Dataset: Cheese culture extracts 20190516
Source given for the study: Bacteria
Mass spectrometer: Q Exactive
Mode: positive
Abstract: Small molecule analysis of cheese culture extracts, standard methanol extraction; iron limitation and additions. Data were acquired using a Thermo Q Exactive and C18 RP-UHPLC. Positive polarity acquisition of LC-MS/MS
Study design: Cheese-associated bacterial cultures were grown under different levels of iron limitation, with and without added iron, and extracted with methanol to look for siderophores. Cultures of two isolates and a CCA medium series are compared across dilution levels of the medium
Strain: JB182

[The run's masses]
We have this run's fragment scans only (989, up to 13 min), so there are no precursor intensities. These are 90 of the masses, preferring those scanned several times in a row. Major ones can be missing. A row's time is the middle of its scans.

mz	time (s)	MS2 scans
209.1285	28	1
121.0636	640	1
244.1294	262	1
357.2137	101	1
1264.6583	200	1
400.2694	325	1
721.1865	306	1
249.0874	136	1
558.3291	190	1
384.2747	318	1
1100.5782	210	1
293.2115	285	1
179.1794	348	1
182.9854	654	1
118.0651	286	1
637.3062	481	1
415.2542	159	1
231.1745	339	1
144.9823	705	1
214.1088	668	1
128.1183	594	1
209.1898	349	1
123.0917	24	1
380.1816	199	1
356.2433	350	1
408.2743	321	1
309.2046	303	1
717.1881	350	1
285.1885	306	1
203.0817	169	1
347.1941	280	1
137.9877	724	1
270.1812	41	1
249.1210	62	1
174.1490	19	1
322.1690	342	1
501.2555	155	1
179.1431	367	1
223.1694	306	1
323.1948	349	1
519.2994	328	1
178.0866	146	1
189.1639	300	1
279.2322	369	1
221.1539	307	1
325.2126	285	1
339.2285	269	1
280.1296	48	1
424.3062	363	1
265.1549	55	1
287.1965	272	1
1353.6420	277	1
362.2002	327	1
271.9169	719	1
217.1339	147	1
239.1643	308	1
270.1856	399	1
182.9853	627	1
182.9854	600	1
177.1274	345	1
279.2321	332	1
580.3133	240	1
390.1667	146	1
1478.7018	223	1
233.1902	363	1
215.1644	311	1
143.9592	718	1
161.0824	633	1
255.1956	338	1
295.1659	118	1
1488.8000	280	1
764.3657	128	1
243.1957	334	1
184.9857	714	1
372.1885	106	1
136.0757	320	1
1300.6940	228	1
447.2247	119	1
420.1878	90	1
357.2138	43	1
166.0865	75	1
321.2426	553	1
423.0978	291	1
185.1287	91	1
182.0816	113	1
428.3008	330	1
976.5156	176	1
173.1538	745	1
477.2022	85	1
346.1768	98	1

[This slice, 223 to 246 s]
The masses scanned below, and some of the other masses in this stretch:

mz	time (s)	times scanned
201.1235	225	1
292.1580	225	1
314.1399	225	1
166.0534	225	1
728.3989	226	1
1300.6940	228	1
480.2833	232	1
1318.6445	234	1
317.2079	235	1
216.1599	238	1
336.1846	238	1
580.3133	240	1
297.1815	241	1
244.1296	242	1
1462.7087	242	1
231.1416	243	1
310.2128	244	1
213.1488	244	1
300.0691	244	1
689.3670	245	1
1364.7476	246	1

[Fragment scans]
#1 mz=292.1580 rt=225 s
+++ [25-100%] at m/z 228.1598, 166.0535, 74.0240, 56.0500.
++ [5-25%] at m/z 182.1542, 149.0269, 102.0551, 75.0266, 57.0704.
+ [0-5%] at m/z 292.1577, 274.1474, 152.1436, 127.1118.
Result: Likely formula C13H25NO4S ([M+H]+, ion C13H26NO4S+). Estimated probability 0.99. Class: Carboxylic acids and derivatives.
Fragment ions:
  56.0500 = C3H6N+
  57.0704 = C4H9+
  74.0240 = C2H4NO2+
  75.0266 = C3H7S+
  102.0551 = C4H8NO2+
  127.1118 = C8H15O+
  149.0269 = C5H9O3S+
  166.0535 = C5H12NO3S+
  182.1542 = C11H20NO+
  228.1598 = C12H22NO3+ (loss of CH4OS)
  292.1577 = C13H26NO4S+ (precursor)
Chance of each structure for C13H25NO4S [M+H]+:
  CCCCCCCC(=O)NC(CCS(C)=O)C(=O)O (in silico) (0.22)
  something else (0.78)

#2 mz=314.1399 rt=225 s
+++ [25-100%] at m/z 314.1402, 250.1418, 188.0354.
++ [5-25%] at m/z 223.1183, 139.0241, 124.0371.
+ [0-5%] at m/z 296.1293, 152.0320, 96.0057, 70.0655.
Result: Elutes with scan 1, and together they fit one molecule, C13H25NO4S, as [M+H]+ there and [M+Na]+ here. So this ion is probably C13H25NNaO4S+.
Fragment ions:
  96.0057 = C2H3NNaO2+
  124.0371 = C4H7NNaO2+
  152.0320 = C5H7NNaO3+
  188.0354 = C5H11NNaO3S+
  250.1418 = C12H21NNaO3+ (loss of CH4OS)
  314.1402 = C13H25NNaO4S+ (precursor)
Chance of each structure for C13H25NO4S [M+Na]+:
  CCCCCCCC(=O)NC(CCS(C)=O)C(=O)O (in silico) (0.17)
  something else (0.83)

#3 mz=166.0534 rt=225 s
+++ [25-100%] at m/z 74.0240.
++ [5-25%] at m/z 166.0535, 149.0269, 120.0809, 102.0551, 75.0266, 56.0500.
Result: Putatively Methionine sulfoxide (C5H11NO3S, [M+H]+): CS(=O)CCC(N)C(=O)O.
Fragment ions:
  56.0500 = C3H6N+
  74.0240 = C2H4NO2+ (loss of C3H8OS)
  102.0551 = C4H8NO2+ (*CCC(N)C(=O)O)
  149.0269 = C5H9O3S+ (loss of NH3)
  166.0535 = C5H12NO3S+ (precursor)

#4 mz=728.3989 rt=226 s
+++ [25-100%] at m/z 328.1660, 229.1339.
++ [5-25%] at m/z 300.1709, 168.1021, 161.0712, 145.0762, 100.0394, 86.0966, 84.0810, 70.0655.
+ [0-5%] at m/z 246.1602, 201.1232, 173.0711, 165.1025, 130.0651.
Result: By mass alone: 145.0762 C9H9N2+, 100.0394 C4H6NO2+, 86.0966 C5H12N+, 84.0810 C5H10N+, 70.0655 C4H8N+.

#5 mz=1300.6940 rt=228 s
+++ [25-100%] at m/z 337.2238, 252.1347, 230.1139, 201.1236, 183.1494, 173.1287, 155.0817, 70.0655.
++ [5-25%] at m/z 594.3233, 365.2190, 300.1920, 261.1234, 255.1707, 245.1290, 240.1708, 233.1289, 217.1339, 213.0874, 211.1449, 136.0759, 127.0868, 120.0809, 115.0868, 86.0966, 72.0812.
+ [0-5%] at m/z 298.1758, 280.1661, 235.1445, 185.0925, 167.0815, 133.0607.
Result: Ion formula probably C64H94N13O16+. Estimated probability 0.59.
Fragment ions:
  70.0655 = C4H8N+
  72.0812 = C4H10N+
  86.0966 = C5H12N+
  115.0868 = C5H11N2O+
  120.0809 = C8H10N+
  127.0868 = C6H11N2O+
  136.0759 = C8H10NO+
  155.0817 = C7H11N2O2+
  173.1287 = C8H17N2O2+
  183.1494 = C10H19N2O+
  201.1236 = C9H17N2O3+
  211.1449 = C11H19N2O2+
  213.0874 = C9H13N2O4+
  217.1339 = C13H17N2O+
  230.1139 = C9H16N3O4+
  233.1289 = C13H17N2O2+
  235.1445 = C13H19N2O2+
  240.1708 = C12H22N3O2+
  245.1290 = C14H17N2O2+
  252.1347 = C12H18N3O3+
  255.1707 = C13H23N2O3+
  261.1234 = C14H17N2O3+
  300.1920 = C14H26N3O4+
  337.2238 = C17H29N4O3+

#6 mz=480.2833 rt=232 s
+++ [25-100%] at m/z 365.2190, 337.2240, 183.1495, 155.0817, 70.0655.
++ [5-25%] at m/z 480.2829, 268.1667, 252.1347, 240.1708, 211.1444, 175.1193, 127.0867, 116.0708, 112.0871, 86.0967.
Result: [M+H]+ of C23H37N5O6; a weak lead is CCC(C)C(NC(=O)C1CCCN1C(=O)CNC(=O)C1CCCN1)C(=O)N1CCCC1C(=O)O or something close to it. Estimated probability 0.52. Class: Polypeptides.
Fragment ions:
  70.0655 = C4H8N+
  86.0967 = C5H12N+
  112.0871 = C5H10N3+
  116.0708 = C5H10NO2+
  127.0867 = C6H11N2O+
  155.0817 = C7H11N2O2+
  175.1193 = C6H15N4O2+
  183.1495 = C10H19N2O+
  211.1444 = C11H19N2O2+
  240.1708 = C12H22N3O2+
  252.1347 = C12H18N3O3+
  268.1667 = C13H22N3O3+
  337.2240 = C17H29N4O3+
  365.2190 = C18H29N4O4+
  480.2829 = C23H38N5O6+ (precursor)
Chance of each structure for C23H37N5O6 [M+H]+:
  CCC(C)C(NC(=O)C1CCCN1C(=O)CNC(=O)C1CCCN1)C(=O)N1CCCC1C(=O)O (0.34)
  CC(C)CC(NC(=O)C1CCCN1C(=O)CNC(=O)C1CCCN1)C(=O)N1CCCC1C(=O)O (in silico) (0.03)
  something else (0.63)

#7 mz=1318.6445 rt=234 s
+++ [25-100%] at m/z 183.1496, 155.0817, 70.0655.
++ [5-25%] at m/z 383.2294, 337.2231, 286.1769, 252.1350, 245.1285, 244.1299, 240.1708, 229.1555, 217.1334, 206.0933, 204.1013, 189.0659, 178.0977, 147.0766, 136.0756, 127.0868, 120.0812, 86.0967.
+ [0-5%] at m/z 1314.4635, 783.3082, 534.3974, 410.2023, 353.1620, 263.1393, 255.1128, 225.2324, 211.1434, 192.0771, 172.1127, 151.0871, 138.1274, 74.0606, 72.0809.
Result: By mass alone: 155.0817 C7H11N2O2+, 147.0766 C5H11N2O3+, 136.0756 C8H10NO+, 127.0868 C6H11N2O+, 120.0812 C8H10N+, 86.0967 C5H12N+, 70.0655 C4H8N+.

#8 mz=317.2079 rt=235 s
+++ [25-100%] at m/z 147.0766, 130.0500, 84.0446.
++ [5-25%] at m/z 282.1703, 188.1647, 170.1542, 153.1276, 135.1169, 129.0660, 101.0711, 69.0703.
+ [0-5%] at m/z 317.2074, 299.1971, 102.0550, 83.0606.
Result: Likely formula C15H28N2O5 ([M+H]+, ion C15H29N2O5+). Estimated probability 1.00. Class: Carboxylic acids and derivatives.
Fragment ions:
  69.0703 = C5H9+
  83.0606 = C4H7N2+
  84.0446 = C4H6NO+
  101.0711 = C4H9N2O+
  102.0550 = C4H8NO2+
  129.0660 = C5H9N2O2+
  130.0500 = C5H8NO3+
  135.1169 = C10H15+
  147.0766 = C5H11N2O3+
  153.1276 = C10H17O+
  170.1542 = C10H20NO+
  188.1647 = C10H22NO2+
  282.1703 = C15H24NO4+ (loss of H2O + NH3)
  317.2074 = C15H29N2O5+ (precursor)
Chance of each structure for C15H28N2O5 [M+H]+:
  3-hydroxydecanoyl glutamine, CCCCCCCC(O)CC(=O)NC(CCC(N)=O)C(=O)O (in silico) (0.12)
  NC(=O)CCC(NC(=O)CCCCCCCCCO)C(=O)O (in silico) (0.03)
  something else (0.85)

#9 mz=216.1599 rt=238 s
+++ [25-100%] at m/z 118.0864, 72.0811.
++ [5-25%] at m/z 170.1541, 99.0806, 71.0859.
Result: Likely formula C11H21NO3 ([M+H]+, ion C11H22NO3+). Estimated probability 0.99. Class: Carboxylic acids and derivatives.
Fragment ions:
  71.0859 = C5H11+
  72.0811 = C4H10N+
  99.0806 = C6H11O+
  118.0864 = C5H12NO2+ (loss of C6H10O)
  170.1541 = C10H20NO+ (loss of CH2O2)

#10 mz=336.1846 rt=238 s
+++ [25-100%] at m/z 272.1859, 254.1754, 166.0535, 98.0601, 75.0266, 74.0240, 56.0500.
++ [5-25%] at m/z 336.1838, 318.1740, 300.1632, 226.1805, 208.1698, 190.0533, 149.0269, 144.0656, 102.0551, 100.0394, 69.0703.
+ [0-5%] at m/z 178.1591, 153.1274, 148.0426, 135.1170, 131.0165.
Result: Likely formula C15H29NO5S ([M+H]+, ion C15H30NO5S+). Estimated probability 0.98.
Fragment ions:
  56.0500 = C3H6N+
  69.0703 = C5H9+
  74.0240 = C2H4NO2+
  75.0266 = C3H7S+
  98.0601 = C5H8NO+
  100.0394 = C4H6NO2+
  102.0551 = C4H8NO2+
  131.0165 = C5H7O2S+
  144.0656 = C6H10NO3+
  148.0426 = C5H10NO2S+
  149.0269 = C5H9O3S+
  166.0535 = C5H12NO3S+
  190.0533 = C7H12NO3S+
  208.1698 = C13H22NO+
  226.1805 = C13H24NO2+
  254.1754 = C14H24NO3+
  272.1859 = C14H26NO4+ (loss of CH4OS)
  300.1632 = C15H26NO3S+ (loss of 2 H2O)
  318.1740 = C15H28NO4S+ (loss of H2O)
  336.1838 = C15H30NO5S+ (precursor)
Chance of each structure for C15H29NO5S [M+H]+:
  CCCCCCCC(O)CC(=O)NC(CCS(C)=O)C(=O)O (in silico) (0.21)
  something else (0.79)

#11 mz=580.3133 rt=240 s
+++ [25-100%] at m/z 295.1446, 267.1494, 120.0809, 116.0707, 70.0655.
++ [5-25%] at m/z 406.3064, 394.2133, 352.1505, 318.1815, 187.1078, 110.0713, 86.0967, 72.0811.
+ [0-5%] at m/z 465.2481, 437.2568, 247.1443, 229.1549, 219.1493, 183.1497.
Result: Likely CC(NC(=O)C(NC(=O)C(Cc1ccccc1)NC(=O)C(N)Cc1ccccc1)C(C)C)C(=O)N1CCCC1C(=O)O or a close isomer (C31H41N5O6, [M+H]+). Estimated probability 0.73. Class: Polypeptides.
Fragment ions:
  70.0655 = C4H8N+
  72.0811 = C4H10N+
  86.0967 = C5H12N+
  110.0713 = C5H8N3+
  116.0707 = C5H10NO2+
  120.0809 = C8H10N+
  183.1497 = C10H19N2O+
  187.1078 = C8H15N2O3+
  219.1493 = C13H19N2O+
  247.1443 = C14H19N2O2+
  267.1494 = C17H19N2O+
  295.1446 = C18H19N2O2+
  318.1815 = C17H24N3O3+
  352.1505 = C16H22N3O6+
  394.2133 = C23H28N3O3+

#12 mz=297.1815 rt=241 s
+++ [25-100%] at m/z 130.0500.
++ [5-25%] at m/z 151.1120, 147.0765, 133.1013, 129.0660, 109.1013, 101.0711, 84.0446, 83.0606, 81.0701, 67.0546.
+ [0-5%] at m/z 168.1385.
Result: Likely formula C15H24N2O4 ([M+H]+, ion C15H25N2O4+). Estimated probability 0.74. Class: Carboxylic acids and derivatives.
Fragment ions:
  67.0546 = C5H7+
  81.0701 = C6H9+
  83.0606 = C4H7N2+
  84.0446 = C4H6NO+
  101.0711 = C4H9N2O+
  109.1013 = C8H13+
  129.0660 = C5H9N2O2+
  130.0500 = C5H8NO3+
  133.1013 = C10H13+
  147.0765 = C5H11N2O3+
  151.1120 = C10H15O+
  168.1385 = C10H18NO+

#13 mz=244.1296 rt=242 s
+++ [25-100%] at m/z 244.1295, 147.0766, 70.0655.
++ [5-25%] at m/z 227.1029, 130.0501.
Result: Likely Pro-Gln, NC(=O)CCC(NC(=O)C1CCCN1)C(=O)O or a close isomer (C10H17N3O4, [M+H]+). Estimated probability 0.84. Class: Carboxylic acids and derivatives.
Fragment ions:
  70.0655 = C4H8N+
  130.0501 = C5H8NO3+
  147.0766 = C5H11N2O3+ (loss of C5H7NO)
  227.1029 = C10H15N2O4+ (loss of NH3)
  244.1295 = C10H18N3O4+ (precursor)

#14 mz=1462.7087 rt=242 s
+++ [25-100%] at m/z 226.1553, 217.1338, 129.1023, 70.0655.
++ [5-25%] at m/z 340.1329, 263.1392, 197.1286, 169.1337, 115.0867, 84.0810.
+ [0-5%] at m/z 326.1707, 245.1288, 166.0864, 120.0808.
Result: By mass alone: 169.1337 C9H17N2O+, 129.1023 C6H13N2O+, 115.0867 C5H11N2O+, 84.0810 C5H10N+, 70.0655 C4H8N+.

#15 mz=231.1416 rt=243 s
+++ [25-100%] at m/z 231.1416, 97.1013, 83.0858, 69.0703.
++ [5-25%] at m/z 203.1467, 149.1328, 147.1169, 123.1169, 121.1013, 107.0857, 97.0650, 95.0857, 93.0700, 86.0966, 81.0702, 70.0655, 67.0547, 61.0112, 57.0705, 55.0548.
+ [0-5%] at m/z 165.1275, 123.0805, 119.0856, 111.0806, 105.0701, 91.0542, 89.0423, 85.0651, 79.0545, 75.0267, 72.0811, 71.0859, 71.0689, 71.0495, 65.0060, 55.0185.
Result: Level 4: C12H23O2S+.
Fragment ions:
  55.0185 = C3H3O+
  55.0548 = C4H7+
  57.0705 = C4H9+
  61.0112 = C2H5S+
  65.0060 = CH5OS+
  67.0547 = C5H7+
  69.0703 = C5H9+
  71.0495 = C4H7O+
  71.0859 = C5H11+
  75.0267 = C3H7S+
  79.0545 = C6H7+
  81.0702 = C6H9+
  83.0858 = C6H11+
  89.0423 = C4H9S+
  91.0542 = C7H7+
  93.0700 = C7H9+
  95.0857 = C7H11+
  97.0650 = C6H9O+
  97.1013 = C7H13+
  105.0701 = C8H9+
  107.0857 = C8H11+
  111.0806 = C7H11O+
  119.0856 = C9H11+
  121.1013 = C9H13+
  123.0805 = C8H11O+
  123.1169 = C9H15+
  147.1169 = C11H15+
  149.1328 = C11H17+
  165.1275 = C11H17O+
  203.1467 = C11H23OS+ (loss of CO)
  231.1416 = C12H23O2S+ (precursor)

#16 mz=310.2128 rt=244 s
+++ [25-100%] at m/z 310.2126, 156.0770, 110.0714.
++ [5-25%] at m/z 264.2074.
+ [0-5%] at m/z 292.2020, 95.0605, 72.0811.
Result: [M+H]+ of C10:0 N-Acyl Histidine (C16H27N3O3); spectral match. CCCCCCCCCC(=O)NC(Cc1c[nH]cn1)C(=O)O.
Fragment ions:
  95.0605 = C5H7N2+
  110.0714 = C5H8N3+ histidine immonium
  156.0770 = C6H10N3O2+ (*NC(Cc1c[nH]cn1)C(=O)O)
  264.2074 = C15H26N3O+ (loss of CH2O2)
  292.2020 = C16H26N3O2+ (loss of H2O)
  310.2126 = C16H28N3O3+ (precursor)

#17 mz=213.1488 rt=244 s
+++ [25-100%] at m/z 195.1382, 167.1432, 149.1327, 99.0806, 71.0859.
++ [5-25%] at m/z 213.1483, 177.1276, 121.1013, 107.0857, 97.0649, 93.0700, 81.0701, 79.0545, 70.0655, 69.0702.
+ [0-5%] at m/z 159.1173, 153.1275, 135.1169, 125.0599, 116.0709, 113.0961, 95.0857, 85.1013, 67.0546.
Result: Precursor ion composition C12H21O3+; no structure assigned.
Fragment ions:
  67.0546 = C5H7+
  69.0702 = C5H9+
  71.0859 = C5H11+
  79.0545 = C6H7+
  81.0701 = C6H9+
  93.0700 = C7H9+
  97.0649 = C6H9O+
  99.0806 = C6H11O+
  107.0857 = C8H11+
  113.0961 = C7H13O+
  121.1013 = C9H13+ (loss of C3H8O3)
  135.1169 = C10H15+ (loss of C2H6O3)
  149.1327 = C11H17+ (loss of CH2O2 + H2O)
  153.1275 = C10H17O+ (loss of C2H4O2)
  167.1432 = C11H19O+ (loss of CH2O2)
  177.1276 = C12H17O+ (loss of 2 H2O)
  195.1382 = C12H19O2+ (loss of H2O)
  213.1483 = C12H21O3+ (precursor)

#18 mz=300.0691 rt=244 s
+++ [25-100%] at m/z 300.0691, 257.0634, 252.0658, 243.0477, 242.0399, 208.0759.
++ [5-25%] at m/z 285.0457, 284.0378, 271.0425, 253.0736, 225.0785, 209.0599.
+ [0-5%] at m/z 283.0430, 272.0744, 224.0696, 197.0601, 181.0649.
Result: Ion formula C16H14NO3S+; adduct and structure open. Estimated probability 0.99.
Fragment ions:
  181.0649 = C13H9O+
  208.0759 = C14H10NO+ (loss of C2H4O2S)
  209.0599 = C14H9O2+ (loss of C2H5NOS)
  242.0399 = C14H10O2S+•
  243.0477 = C14H11O2S+ (loss of C2H3NO)
  252.0658 = C15H10NO3+ (loss of CH4S)
  253.0736 = C15H11NO3+•
  257.0634 = C15H13O2S+ (loss of HNCO)
  271.0425 = C15H11O3S+ (loss of CH3N)
  284.0378 = C15H10NO3S+ (loss of CH4)
  285.0457 = C15H11NO3S+•
  300.0691 = C16H14NO3S+ (precursor)

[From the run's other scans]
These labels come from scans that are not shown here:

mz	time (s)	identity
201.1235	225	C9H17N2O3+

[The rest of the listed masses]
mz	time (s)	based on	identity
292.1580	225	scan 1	probably C13H25NO4S [M+H]+
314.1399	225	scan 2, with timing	probably [M+Na]+ of the molecule that gives 292.1580 (C13H25NO4S)
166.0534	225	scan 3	putatively Methionine sulfoxide, C5H11NO3S [M+H]+
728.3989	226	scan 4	unknown
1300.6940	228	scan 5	tentatively C64H94N13O16+
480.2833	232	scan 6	tentatively CCC(C)C(NC(=O)C1CCCN1C(=O)CNC(=O)C1CCCN1)C(=O)N1CCCC1C(=O)O or an isomer, C23H37N5O6 [M+H]+
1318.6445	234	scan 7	unknown
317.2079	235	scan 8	probably C15H28N2O5 [M+H]+
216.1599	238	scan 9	probably C11H21NO3 [M+H]+
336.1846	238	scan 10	probably C15H29NO5S [M+H]+
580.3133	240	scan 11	likely CC(NC(=O)C(NC(=O)C(Cc1ccccc1)NC(=O)C(N)Cc1ccccc1)C(C)C)C(=O)N1CCCC1C(=O)O or an isomer, C31H41N5O6 [M+H]+
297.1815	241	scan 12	probably C15H24N2O4 [M+H]+
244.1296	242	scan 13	likely Pro-Gln or an isomer, C10H17N3O4 [M+H]+
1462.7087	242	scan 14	unknown
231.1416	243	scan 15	C12H23O2S+
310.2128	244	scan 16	putatively C10:0 N-Acyl Histidine, C16H27N3O3 [M+H]+
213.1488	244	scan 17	C12H21O3+
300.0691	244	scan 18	C16H14NO3S+
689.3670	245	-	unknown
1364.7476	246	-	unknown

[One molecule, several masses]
- At 225 s, 2 masses probably come from one molecule, C13H25NO4S: 292.1580 [M+H]+ and 314.1399 [M+Na]+.